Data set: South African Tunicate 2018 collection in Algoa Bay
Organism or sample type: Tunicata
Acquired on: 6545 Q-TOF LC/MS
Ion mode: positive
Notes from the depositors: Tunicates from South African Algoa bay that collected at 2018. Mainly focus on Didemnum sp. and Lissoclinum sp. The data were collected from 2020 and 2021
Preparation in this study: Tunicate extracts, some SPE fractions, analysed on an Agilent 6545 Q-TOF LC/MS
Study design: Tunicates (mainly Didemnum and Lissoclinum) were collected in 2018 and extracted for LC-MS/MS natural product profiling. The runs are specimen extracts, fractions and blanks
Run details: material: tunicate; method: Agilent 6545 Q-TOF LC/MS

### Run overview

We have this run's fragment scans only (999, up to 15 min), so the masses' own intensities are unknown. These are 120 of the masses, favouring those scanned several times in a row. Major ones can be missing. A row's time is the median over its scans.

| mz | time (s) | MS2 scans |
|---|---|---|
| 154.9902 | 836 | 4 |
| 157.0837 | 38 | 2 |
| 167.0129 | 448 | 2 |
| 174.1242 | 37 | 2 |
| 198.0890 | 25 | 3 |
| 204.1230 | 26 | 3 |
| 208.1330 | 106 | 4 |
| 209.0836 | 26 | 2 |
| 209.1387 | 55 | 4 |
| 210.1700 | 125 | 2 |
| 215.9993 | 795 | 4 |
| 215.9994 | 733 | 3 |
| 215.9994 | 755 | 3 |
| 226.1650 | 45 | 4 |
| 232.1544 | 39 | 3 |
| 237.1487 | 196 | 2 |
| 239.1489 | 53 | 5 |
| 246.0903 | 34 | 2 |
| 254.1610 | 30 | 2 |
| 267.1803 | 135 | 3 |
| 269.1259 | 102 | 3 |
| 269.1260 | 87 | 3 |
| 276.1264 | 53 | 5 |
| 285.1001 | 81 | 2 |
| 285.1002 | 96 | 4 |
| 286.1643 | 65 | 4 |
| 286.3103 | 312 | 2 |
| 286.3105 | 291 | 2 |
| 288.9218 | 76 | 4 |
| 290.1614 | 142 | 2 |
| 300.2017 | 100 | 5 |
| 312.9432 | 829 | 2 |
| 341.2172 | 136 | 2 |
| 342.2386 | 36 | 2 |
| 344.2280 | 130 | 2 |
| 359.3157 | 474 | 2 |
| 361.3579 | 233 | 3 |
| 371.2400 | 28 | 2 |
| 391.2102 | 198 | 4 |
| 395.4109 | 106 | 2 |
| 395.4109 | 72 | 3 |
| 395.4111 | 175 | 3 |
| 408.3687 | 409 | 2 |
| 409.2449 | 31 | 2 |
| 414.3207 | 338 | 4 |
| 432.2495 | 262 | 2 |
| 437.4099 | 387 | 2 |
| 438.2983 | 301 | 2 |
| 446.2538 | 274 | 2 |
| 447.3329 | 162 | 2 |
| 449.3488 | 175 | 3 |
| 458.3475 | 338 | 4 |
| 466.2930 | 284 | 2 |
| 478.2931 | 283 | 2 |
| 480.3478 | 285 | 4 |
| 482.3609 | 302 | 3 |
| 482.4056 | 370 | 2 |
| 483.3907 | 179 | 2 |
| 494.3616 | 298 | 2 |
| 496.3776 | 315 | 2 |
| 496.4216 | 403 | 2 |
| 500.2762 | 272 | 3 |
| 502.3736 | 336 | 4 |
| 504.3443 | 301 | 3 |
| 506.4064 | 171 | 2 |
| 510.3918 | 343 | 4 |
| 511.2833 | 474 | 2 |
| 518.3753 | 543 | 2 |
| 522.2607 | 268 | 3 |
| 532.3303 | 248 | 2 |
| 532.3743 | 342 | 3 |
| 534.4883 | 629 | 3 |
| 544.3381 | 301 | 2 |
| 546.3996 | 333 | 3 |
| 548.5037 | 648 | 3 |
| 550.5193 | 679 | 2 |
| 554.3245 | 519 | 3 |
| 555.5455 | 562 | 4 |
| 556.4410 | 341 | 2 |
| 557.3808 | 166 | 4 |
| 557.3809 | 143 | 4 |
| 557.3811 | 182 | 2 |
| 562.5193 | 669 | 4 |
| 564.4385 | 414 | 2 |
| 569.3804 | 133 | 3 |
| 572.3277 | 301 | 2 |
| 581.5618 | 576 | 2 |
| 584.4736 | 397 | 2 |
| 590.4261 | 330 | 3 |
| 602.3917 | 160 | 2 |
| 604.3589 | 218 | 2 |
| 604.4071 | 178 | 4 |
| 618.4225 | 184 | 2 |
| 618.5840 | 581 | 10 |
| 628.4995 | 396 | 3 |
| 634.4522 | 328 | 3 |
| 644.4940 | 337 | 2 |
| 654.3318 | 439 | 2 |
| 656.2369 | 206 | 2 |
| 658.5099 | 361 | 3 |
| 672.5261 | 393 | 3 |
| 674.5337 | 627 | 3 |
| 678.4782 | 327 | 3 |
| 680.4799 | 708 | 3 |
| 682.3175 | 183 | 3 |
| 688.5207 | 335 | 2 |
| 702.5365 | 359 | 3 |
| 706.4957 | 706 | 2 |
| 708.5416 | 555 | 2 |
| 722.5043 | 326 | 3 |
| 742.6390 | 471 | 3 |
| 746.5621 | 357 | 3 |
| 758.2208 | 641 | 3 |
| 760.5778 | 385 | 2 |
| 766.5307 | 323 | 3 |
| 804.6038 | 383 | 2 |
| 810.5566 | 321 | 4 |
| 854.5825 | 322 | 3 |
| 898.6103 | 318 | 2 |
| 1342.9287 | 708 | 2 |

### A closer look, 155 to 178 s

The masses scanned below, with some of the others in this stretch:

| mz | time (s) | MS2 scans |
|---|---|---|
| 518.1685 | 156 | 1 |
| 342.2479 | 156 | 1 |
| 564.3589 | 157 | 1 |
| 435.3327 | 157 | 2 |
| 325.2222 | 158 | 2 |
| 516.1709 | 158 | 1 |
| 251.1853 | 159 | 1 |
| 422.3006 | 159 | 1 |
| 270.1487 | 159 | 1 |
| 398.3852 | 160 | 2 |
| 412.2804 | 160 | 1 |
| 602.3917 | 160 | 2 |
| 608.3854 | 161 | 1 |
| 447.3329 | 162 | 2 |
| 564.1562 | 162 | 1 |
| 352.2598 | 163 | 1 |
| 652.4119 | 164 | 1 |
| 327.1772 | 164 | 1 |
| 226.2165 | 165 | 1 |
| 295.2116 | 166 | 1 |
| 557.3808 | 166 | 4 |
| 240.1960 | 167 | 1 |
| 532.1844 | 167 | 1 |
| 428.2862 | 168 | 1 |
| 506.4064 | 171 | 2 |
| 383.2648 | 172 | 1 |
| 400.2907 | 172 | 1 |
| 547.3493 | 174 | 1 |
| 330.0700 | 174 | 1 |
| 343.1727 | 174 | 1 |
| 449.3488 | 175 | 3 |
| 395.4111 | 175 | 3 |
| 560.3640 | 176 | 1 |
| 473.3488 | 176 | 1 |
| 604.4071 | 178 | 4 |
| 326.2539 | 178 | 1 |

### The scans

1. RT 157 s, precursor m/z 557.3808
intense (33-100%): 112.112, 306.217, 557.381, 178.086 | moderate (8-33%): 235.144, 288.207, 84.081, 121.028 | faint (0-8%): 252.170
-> Likely formula C30H48N6O4 ([M+H]+, ion C30H49N6O4+).
Annotated peaks: 557.381: C30H49N6O4+ (precursor); 306.217: C17H28N3O2+; 288.207: C17H26N3O+; 252.170: C13H22N3O2+; 235.144: C13H19N2O2+; 178.086: C10H12NO2+; 121.028: C7H5O2+; 112.112: C7H14N+; 84.081: C5H10N+
Possible structures for C30H48N6O4 [M+H]+ (probability): O=C(NCCCNCCCNCCCCNCCCNCCCNC(=O)c1ccccc1O)c1ccccc1O (in silico), p=0.15; O=C(NCCCNCCCNCCCCNCCCNCCCNC(=O)c1ccc(O)cc1)c1ccc(O)cc1 (in silico), p=0.05; something else, p=0.80

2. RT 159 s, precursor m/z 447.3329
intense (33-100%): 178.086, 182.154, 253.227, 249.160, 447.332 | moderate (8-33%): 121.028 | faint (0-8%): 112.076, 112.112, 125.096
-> Likely formula C25H42N4O3 ([M+H]+, ion C25H43N4O3+). Class: Benzene and substituted derivatives.
Annotated peaks: 447.332: C25H43N4O3+ (precursor); 253.227: C15H29N2O+ loss of C10H14N2O2; 249.160: C14H21N2O2+ loss of C11H22N2O; 182.154: C11H20NO+; 178.086: C10H12NO2+; 125.096: C8H13O+; 121.028: C7H5O2+; 112.112: C7H14N+; 112.076: C6H10NO+
Possible structures for C25H42N4O3 [M+H]+ (probability): CCC=CCCCC(=O)NCCCNCCCCNCCCNC(=O)c1ccc(O)cc1 (in silico), p=0.12; something else, p=0.88

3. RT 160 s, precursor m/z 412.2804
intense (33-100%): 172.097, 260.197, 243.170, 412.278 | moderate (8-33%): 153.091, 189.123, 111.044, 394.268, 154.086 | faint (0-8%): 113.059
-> Likely formula C21H37N3O5 ([M+H]+, ion C21H38N3O5+).
Annotated peaks: 412.278: C21H38N3O5+ (precursor); 260.197: C12H26N3O3+ loss of C9H12O2; 243.170: C12H23N2O3+ loss of C9H15NO2; 189.123: C8H17N2O3+; 172.097: C8H14NO3+; 154.086: C8H12NO2+; 153.091: C9H13O2+; 113.059: C6H9O2+; 111.044: C6H7O2+

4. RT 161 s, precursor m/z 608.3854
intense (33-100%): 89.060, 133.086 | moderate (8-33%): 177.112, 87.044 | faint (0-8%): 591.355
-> C26H54O14, [M+NH4]+: HO-PEG13-OH or an isomer (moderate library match). C(COCCO)OCCOCCOCCOCCOCCOCCOCCOCCOCCOCCOCCO.
Annotated peaks: 177.112: C8H17O4+; 133.086: C6H13O3+; 89.060: C4H9O2+; 87.044: C4H7O2+

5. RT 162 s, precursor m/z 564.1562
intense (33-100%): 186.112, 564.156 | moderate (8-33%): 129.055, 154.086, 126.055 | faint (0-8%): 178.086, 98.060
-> Ion C22H21F3N9O6+; neutral C22H20F3N9O6, RDBE 16; structure open.
Annotated peaks: 564.156: C22H21F3N9O6+ (precursor); 186.112: C9H16NO3+; 178.086: C10H12NO2+; 154.086: C8H12NO2+; 129.055: C6H9O3+; 126.055: C6H8NO2+; 98.060: C5H8NO+

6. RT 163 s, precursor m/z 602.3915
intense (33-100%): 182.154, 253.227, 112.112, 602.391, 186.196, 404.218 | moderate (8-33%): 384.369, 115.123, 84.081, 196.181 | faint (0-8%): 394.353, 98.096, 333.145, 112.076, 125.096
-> Tentative formulas, best first: C32H52N5O6+, score 0.59. If right, neutral C32H51N5O6, [M+H]+. Assuming C32H52N5O6+: fragments: 404.218 C21H30N3O5+, 394.353 C22H44N5O+, 384.369 C21H46N5O+, 333.145 C17H21N2O5+, 253.227 C15H29N2O+, 196.181 C11H22N3+, 186.196 C10H24N3+, 182.154 C11H20NO+, 125.096 C8H13O+, 115.123 C6H15N2+, 112.112 C7H14N+, 112.076 C6H10NO+, 98.096 C6H12N+, 84.081 C5H10N+.

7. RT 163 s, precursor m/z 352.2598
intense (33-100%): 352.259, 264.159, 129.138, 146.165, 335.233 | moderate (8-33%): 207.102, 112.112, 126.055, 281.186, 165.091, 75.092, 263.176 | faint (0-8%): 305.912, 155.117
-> Likely formula C19H33N3O3 ([M+H]+, ion C19H34N3O3+).
Annotated peaks: 352.259: C19H34N3O3+ (precursor); 335.233: C19H31N2O3+ loss of NH3; 281.186: C15H25N2O3+ loss of C4H9N; 264.159: C15H22NO3+ loss of C4H12N2; 263.176: C15H23N2O2+ loss of C4H11NO; 207.102: C12H15O3+ loss of C7H19N3; 165.091: C10H13O2+ loss of C9H21N3O; 155.117: C8H15N2O+ loss of C11H19NO2; 146.165: C7H20N3+; 129.138: C7H17N2+; 126.055: C6H8NO2+; 112.112: C7H14N+; 75.092: C3H11N2+

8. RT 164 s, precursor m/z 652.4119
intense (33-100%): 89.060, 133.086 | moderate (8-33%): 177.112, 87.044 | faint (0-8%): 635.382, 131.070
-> [M+NH4]+ of C28H58O15. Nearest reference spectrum HO-PEG14-OH, OCCOCCOCCOCCOCCOCCOCCOCCOCCOCCOCCOCCOCCOCCO; the fit is partial, so an isomer is as likely.
Annotated peaks: 177.112: C8H17O4+; 133.086: C6H13O3+; 131.070: C6H11O3+; 89.060: C4H9O2+; 87.044: C4H7O2+

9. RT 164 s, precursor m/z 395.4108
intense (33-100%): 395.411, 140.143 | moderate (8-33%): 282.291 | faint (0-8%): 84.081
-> Likely HALS: 61260-55-7, CC1(C)CC(NCCCCCCNC2CC(C)(C)NC(C)(C)C2)CC(C)(C)N1 (C24H50N4, [M+H]+).
Annotated peaks: 395.411: C24H51N4+ (precursor); 282.291: C17H36N3+ loss of C7H15N; 140.143: C9H18N+ from *C1CC(C)(C)NC(C)(C)C1; 84.081: C5H10N+ tetrahydropyridinium (piperidine type)
Possible structures for C24H50N4 [M+H]+ (probability): HALS: 61260-55-7, CC1(C)CC(NCCCCCCNC2CC(C)(C)NC(C)(C)C2)CC(C)(C)N1, p=0.74; CC1NC(C)(C)CC(NCCCCCCNC2CC(C)(C)NC(C)C2C)C1C, p=0.05; something else, p=0.21

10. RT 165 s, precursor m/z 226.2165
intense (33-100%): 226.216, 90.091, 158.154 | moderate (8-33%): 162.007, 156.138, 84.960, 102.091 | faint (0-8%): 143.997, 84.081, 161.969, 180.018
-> Composition C14H28NO+; not identified further.
Annotated peaks: 226.216: C14H28NO+ (precursor); 158.154: C9H20NO+ loss of C5H8; 156.138: C9H18NO+ loss of C5H10; 102.091: C5H12NO+ loss of C9H16; 90.091: C4H12NO+ loss of C10H16; 84.081: C5H10N+ loss of C9H18O

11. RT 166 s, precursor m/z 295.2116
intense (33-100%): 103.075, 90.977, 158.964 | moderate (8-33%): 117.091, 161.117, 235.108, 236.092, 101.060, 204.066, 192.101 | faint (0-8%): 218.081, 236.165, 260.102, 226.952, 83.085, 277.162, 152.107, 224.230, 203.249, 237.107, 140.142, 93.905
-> Ion formula probably C14H31O6+. Another ion of the same compound would help confirm this.

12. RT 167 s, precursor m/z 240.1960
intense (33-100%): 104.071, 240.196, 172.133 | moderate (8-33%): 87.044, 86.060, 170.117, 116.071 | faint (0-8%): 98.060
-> Likely formula C14H25NO2 ([M+H]+, ion C14H26NO2+).
Annotated peaks: 240.196: C14H26NO2+ (precursor); 172.133: C9H18NO2+ loss of C5H8; 170.117: C9H16NO2+ loss of C5H10; 116.071: C5H10NO2+ loss of C9H16; 104.071: C4H10NO2+ loss of C10H16; 98.060: C5H8NO+ loss of C9H18O; 87.044: C4H7O2+ loss of C10H19N; 86.060: C4H8NO+ loss of C10H18O
Possible structures for C14H25NO2 [M+H]+ (probability): CC(C)=CCN(CC=C(C)C)CCCC(=O)O (in silico), p=0.11; something else, p=0.89

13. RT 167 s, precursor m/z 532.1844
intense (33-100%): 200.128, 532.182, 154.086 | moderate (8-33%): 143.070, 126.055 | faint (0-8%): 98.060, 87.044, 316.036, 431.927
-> Tentative formulas, best first: C23H34NO11S+, score 0.27. By mass alone: 154.086 C8H12NO2+, 143.070 C7H11O3+, 126.055 C6H8NO2+, 98.060 C5H8NO+, 87.044 C4H7O2+.

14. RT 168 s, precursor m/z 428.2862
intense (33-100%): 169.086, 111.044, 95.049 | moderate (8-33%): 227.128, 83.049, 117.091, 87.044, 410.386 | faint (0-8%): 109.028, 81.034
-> Tentative formulas, best first: C19H42NO9+, score 0.33. By mass alone: 117.091 C6H13O2+, 111.044 C6H7O2+, 109.028 C6H5O2+, 95.049 C6H7O+, 87.044 C4H7O2+, 83.049 C5H7O+.

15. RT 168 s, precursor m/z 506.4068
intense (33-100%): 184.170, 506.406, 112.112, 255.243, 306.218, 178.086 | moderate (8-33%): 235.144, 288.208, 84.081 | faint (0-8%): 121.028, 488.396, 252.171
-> By mass alone: 112.112 C7H14N+, 84.081 C5H10N+.

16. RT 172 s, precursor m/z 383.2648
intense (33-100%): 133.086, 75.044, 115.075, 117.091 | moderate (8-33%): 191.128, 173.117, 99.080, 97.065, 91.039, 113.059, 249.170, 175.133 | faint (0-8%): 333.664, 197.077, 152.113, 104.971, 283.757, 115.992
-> Likely formula C18H38O8 ([M+H]+, ion C18H39O8+).
Annotated peaks: 249.170: C12H25O5+ loss of C6H14O3; 191.128: C9H19O4+ loss of C9H20O4; 175.133: C9H19O3+; 173.117: C9H17O3+; 133.086: C6H13O3+; 117.091: C6H13O2+; 115.075: C6H11O2+; 113.059: C6H9O2+; 99.080: C6H11O+; 97.065: C6H9O+; 91.039: C3H7O3+; 75.044: C3H7O2+

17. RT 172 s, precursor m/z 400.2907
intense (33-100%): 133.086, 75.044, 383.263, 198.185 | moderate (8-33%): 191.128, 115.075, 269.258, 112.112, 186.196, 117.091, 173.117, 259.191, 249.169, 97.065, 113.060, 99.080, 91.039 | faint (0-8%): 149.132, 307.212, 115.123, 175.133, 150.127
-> Elutes with scan 16, and together they fit one molecule, C18H38O8, as [M+H]+ there and [M+NH4]+ here. That would make the ion C18H42NO8+.
Annotated peaks: 383.263: C18H39O8+ loss of NH3; 307.212: C15H31O6+; 198.185: C12H24NO+; 191.128: C9H19O4+; 175.133: C9H19O3+; 173.117: C9H17O3+; 150.127: C10H16N+; 149.132: C11H17+; 133.086: C6H13O3+; 117.091: C6H13O2+; 115.075: C6H11O2+; 113.060: C6H9O2+; 99.080: C6H11O+; 97.065: C6H9O+; 91.039: C3H7O3+; 75.044: C3H7O2+

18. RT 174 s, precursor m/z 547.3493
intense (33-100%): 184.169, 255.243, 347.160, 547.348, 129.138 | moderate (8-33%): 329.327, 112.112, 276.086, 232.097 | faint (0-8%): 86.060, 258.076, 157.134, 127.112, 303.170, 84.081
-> Tentative formulas, best first: C29H47N4O6+, score 0.33. By mass alone: 157.134 C8H17N2O+, 129.138 C7H17N2+, 127.112 C8H15O+, 112.112 C7H14N+, 86.060 C4H8NO+.

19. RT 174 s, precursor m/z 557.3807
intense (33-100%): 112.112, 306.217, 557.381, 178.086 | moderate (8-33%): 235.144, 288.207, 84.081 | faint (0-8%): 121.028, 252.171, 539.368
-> Likely formula C30H48N6O4 ([M+H]+, ion C30H49N6O4+). Class: Benzene and substituted derivatives.
Annotated peaks: 557.381: C30H49N6O4+ (precursor); 539.368: C30H47N6O3+ loss of H2O; 306.217: C17H28N3O2+; 288.207: C17H26N3O+; 252.171: C13H22N3O2+; 235.144: C13H19N2O2+; 178.086: C10H12NO2+; 121.028: C7H5O2+; 112.112: C7H14N+; 84.081: C5H10N+
Possible structures for C30H48N6O4 [M+H]+ (probability): O=C(NCCCNCCCNCCCCNCCCNCCCNC(=O)c1ccccc1O)c1ccccc1O (in silico), p=0.15; O=C(NCCCNCCCNCCCCNCCCNCCCNC(=O)c1ccc(O)cc1)c1ccc(O)cc1 (in silico), p=0.05; something else, p=0.80

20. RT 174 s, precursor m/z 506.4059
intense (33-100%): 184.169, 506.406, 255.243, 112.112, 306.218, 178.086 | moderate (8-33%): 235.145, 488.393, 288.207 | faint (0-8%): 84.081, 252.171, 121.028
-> By mass alone: 112.112 C7H14N+, 84.081 C5H10N+.

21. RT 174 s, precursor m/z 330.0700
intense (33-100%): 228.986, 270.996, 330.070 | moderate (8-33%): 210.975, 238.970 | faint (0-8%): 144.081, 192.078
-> Tentative formulas, best first: C10H17KN3O7+, score 0.25. Losses from the precursor: C3H9N to 270.996. By mass alone: 144.081 C10H10N+.

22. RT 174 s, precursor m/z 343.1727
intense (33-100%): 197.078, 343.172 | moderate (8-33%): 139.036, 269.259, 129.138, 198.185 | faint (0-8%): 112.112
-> Tentative formulas, best first: C15H28NaO7+, score 0.28. By mass alone: 129.138 C7H17N2+, 112.112 C7H14N+.

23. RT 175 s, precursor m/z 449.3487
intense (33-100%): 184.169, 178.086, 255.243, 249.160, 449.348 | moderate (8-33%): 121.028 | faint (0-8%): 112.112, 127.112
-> Likely formula C25H44N4O3 ([M+H]+, ion C25H45N4O3+).
Annotated peaks: 449.348: C25H45N4O3+ (precursor); 255.243: C15H31N2O+ loss of C10H14N2O2; 249.160: C14H21N2O2+; 184.169: C11H22NO+; 178.086: C10H12NO2+; 127.112: C8H15O+; 121.028: C7H5O2+; 112.112: C7H14N+
Possible structures for C25H44N4O3 [M+H]+ (probability): CCCCCCCC(=O)NCCCNCCCCNCCCNC(=O)c1ccc(O)cc1 (in silico), p=0.23; something else, p=0.77

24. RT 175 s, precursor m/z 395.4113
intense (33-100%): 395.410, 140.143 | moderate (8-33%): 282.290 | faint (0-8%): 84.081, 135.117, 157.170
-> Likely HALS: 61260-55-7, CC1(C)CC(NCCCCCCNC2CC(C)(C)NC(C)(C)C2)CC(C)(C)N1 (C24H50N4, [M+H]+).
Annotated peaks: 395.410: C24H51N4+ (precursor); 282.290: C17H36N3+ loss of C7H15N; 157.170: C9H21N2+ from *NC1CC(C)(C)NC(C)(C)C1; 140.143: C9H18N+ from *C1CC(C)(C)NC(C)(C)C1; 135.117: C10H15+; 84.081: C5H10N+ tetrahydropyridinium (piperidine type)
Possible structures for C24H50N4 [M+H]+ (probability): HALS: 61260-55-7, CC1(C)CC(NCCCCCCNC2CC(C)(C)NC(C)(C)C2)CC(C)(C)N1, p=0.73; CC1NC(C)(C)CC(NCCCCCCNC2CC(C)(C)NC(C)C2C)C1C, p=0.05; something else, p=0.22

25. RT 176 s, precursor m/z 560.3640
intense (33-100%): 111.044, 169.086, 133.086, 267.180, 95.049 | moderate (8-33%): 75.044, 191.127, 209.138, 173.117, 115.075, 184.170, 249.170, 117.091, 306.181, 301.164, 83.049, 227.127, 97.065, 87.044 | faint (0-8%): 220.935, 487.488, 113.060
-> Tentative formulas, best first: C25H54NO12+, score 0.47. By mass alone: 133.086 C6H13O3+, 117.091 C6H13O2+, 115.075 C6H11O2+, 113.060 C6H9O2+, 111.044 C6H7O2+, 97.065 C6H9O+, 95.049 C6H7O+, 87.044 C4H7O2+, 83.049 C5H7O+, 75.044 C3H7O2+. Possible markers: 133.086 (polyethylene glycol unit).

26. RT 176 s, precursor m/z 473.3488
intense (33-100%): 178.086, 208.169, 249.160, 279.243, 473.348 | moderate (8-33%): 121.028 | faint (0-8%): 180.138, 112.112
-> Likely formula C27H44N4O3 ([M+H]+, ion C27H45N4O3+).
Annotated peaks: 473.348: C27H45N4O3+ (precursor); 279.243: C17H31N2O+ loss of C10H14N2O2; 249.160: C14H21N2O2+; 208.169: C13H22NO+; 180.138: C11H18NO+; 178.086: C10H12NO2+; 121.028: C7H5O2+; 112.112: C7H14N+

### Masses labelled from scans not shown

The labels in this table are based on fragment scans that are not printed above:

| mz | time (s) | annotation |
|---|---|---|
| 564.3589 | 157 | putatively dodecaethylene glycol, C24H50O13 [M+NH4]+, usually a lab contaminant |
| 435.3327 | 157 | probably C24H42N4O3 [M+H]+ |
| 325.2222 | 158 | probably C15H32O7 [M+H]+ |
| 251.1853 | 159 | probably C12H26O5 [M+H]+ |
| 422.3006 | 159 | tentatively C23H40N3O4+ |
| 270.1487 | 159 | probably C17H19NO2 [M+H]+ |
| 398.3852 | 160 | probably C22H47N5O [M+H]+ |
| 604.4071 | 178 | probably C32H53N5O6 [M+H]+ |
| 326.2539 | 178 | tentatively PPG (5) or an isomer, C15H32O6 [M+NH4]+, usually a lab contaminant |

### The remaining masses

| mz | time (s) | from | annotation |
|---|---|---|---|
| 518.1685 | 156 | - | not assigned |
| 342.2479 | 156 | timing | probably [M+NH4]+ of the molecule that gives 325.2222 (C15H32O7) |
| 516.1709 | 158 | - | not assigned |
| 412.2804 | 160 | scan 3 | probably C21H37N3O5 [M+H]+ |
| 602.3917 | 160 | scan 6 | not assigned |
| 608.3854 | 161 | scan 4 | tentatively HO-PEG13-OH or an isomer, C26H54O14 [M+NH4]+, usually a lab contaminant |
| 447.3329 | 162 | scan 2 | probably C25H42N4O3 [M+H]+ |
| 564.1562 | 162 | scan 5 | C22H21F3N9O6+ |
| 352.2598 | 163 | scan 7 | probably C19H33N3O3 [M+H]+ |
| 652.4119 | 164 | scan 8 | tentatively HO-PEG14-OH or an isomer, C28H58O15 [M+NH4]+, usually a lab contaminant |
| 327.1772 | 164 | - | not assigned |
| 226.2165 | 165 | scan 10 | C14H28NO+ |
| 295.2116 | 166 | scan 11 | tentatively C14H31O6+ |
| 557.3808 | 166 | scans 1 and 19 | probably C30H48N6O4 [M+H]+ |
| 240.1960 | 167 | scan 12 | probably C14H25NO2 [M+H]+ |
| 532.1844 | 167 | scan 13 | not assigned |
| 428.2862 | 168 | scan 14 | not assigned |
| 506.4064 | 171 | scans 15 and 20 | not assigned |
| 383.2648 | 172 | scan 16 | probably C18H38O8 [M+H]+ |
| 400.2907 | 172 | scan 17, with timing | probably [M+NH4]+ of the molecule that gives 383.2648 (C18H38O8) |
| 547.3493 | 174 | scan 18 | not assigned |
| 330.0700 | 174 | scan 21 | not assigned |
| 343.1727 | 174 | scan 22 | not assigned |
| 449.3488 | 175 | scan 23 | probably C25H44N4O3 [M+H]+ |
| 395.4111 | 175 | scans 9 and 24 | likely HALS: 61260-55-7, C24H50N4 [M+H]+, usually a lab contaminant |
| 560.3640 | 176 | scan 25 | not assigned |
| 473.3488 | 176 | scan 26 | probably C27H44N4O3 [M+H]+ |

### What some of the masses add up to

- At 158 s, 2 masses probably come from one molecule, C15H32O7: 325.2222 [M+H]+ and 342.2479 [M+NH4]+.
- At 172 s, 2 masses probably come from one molecule, C18H38O8: 383.2648 [M+H]+ and 400.2907 [M+NH4]+.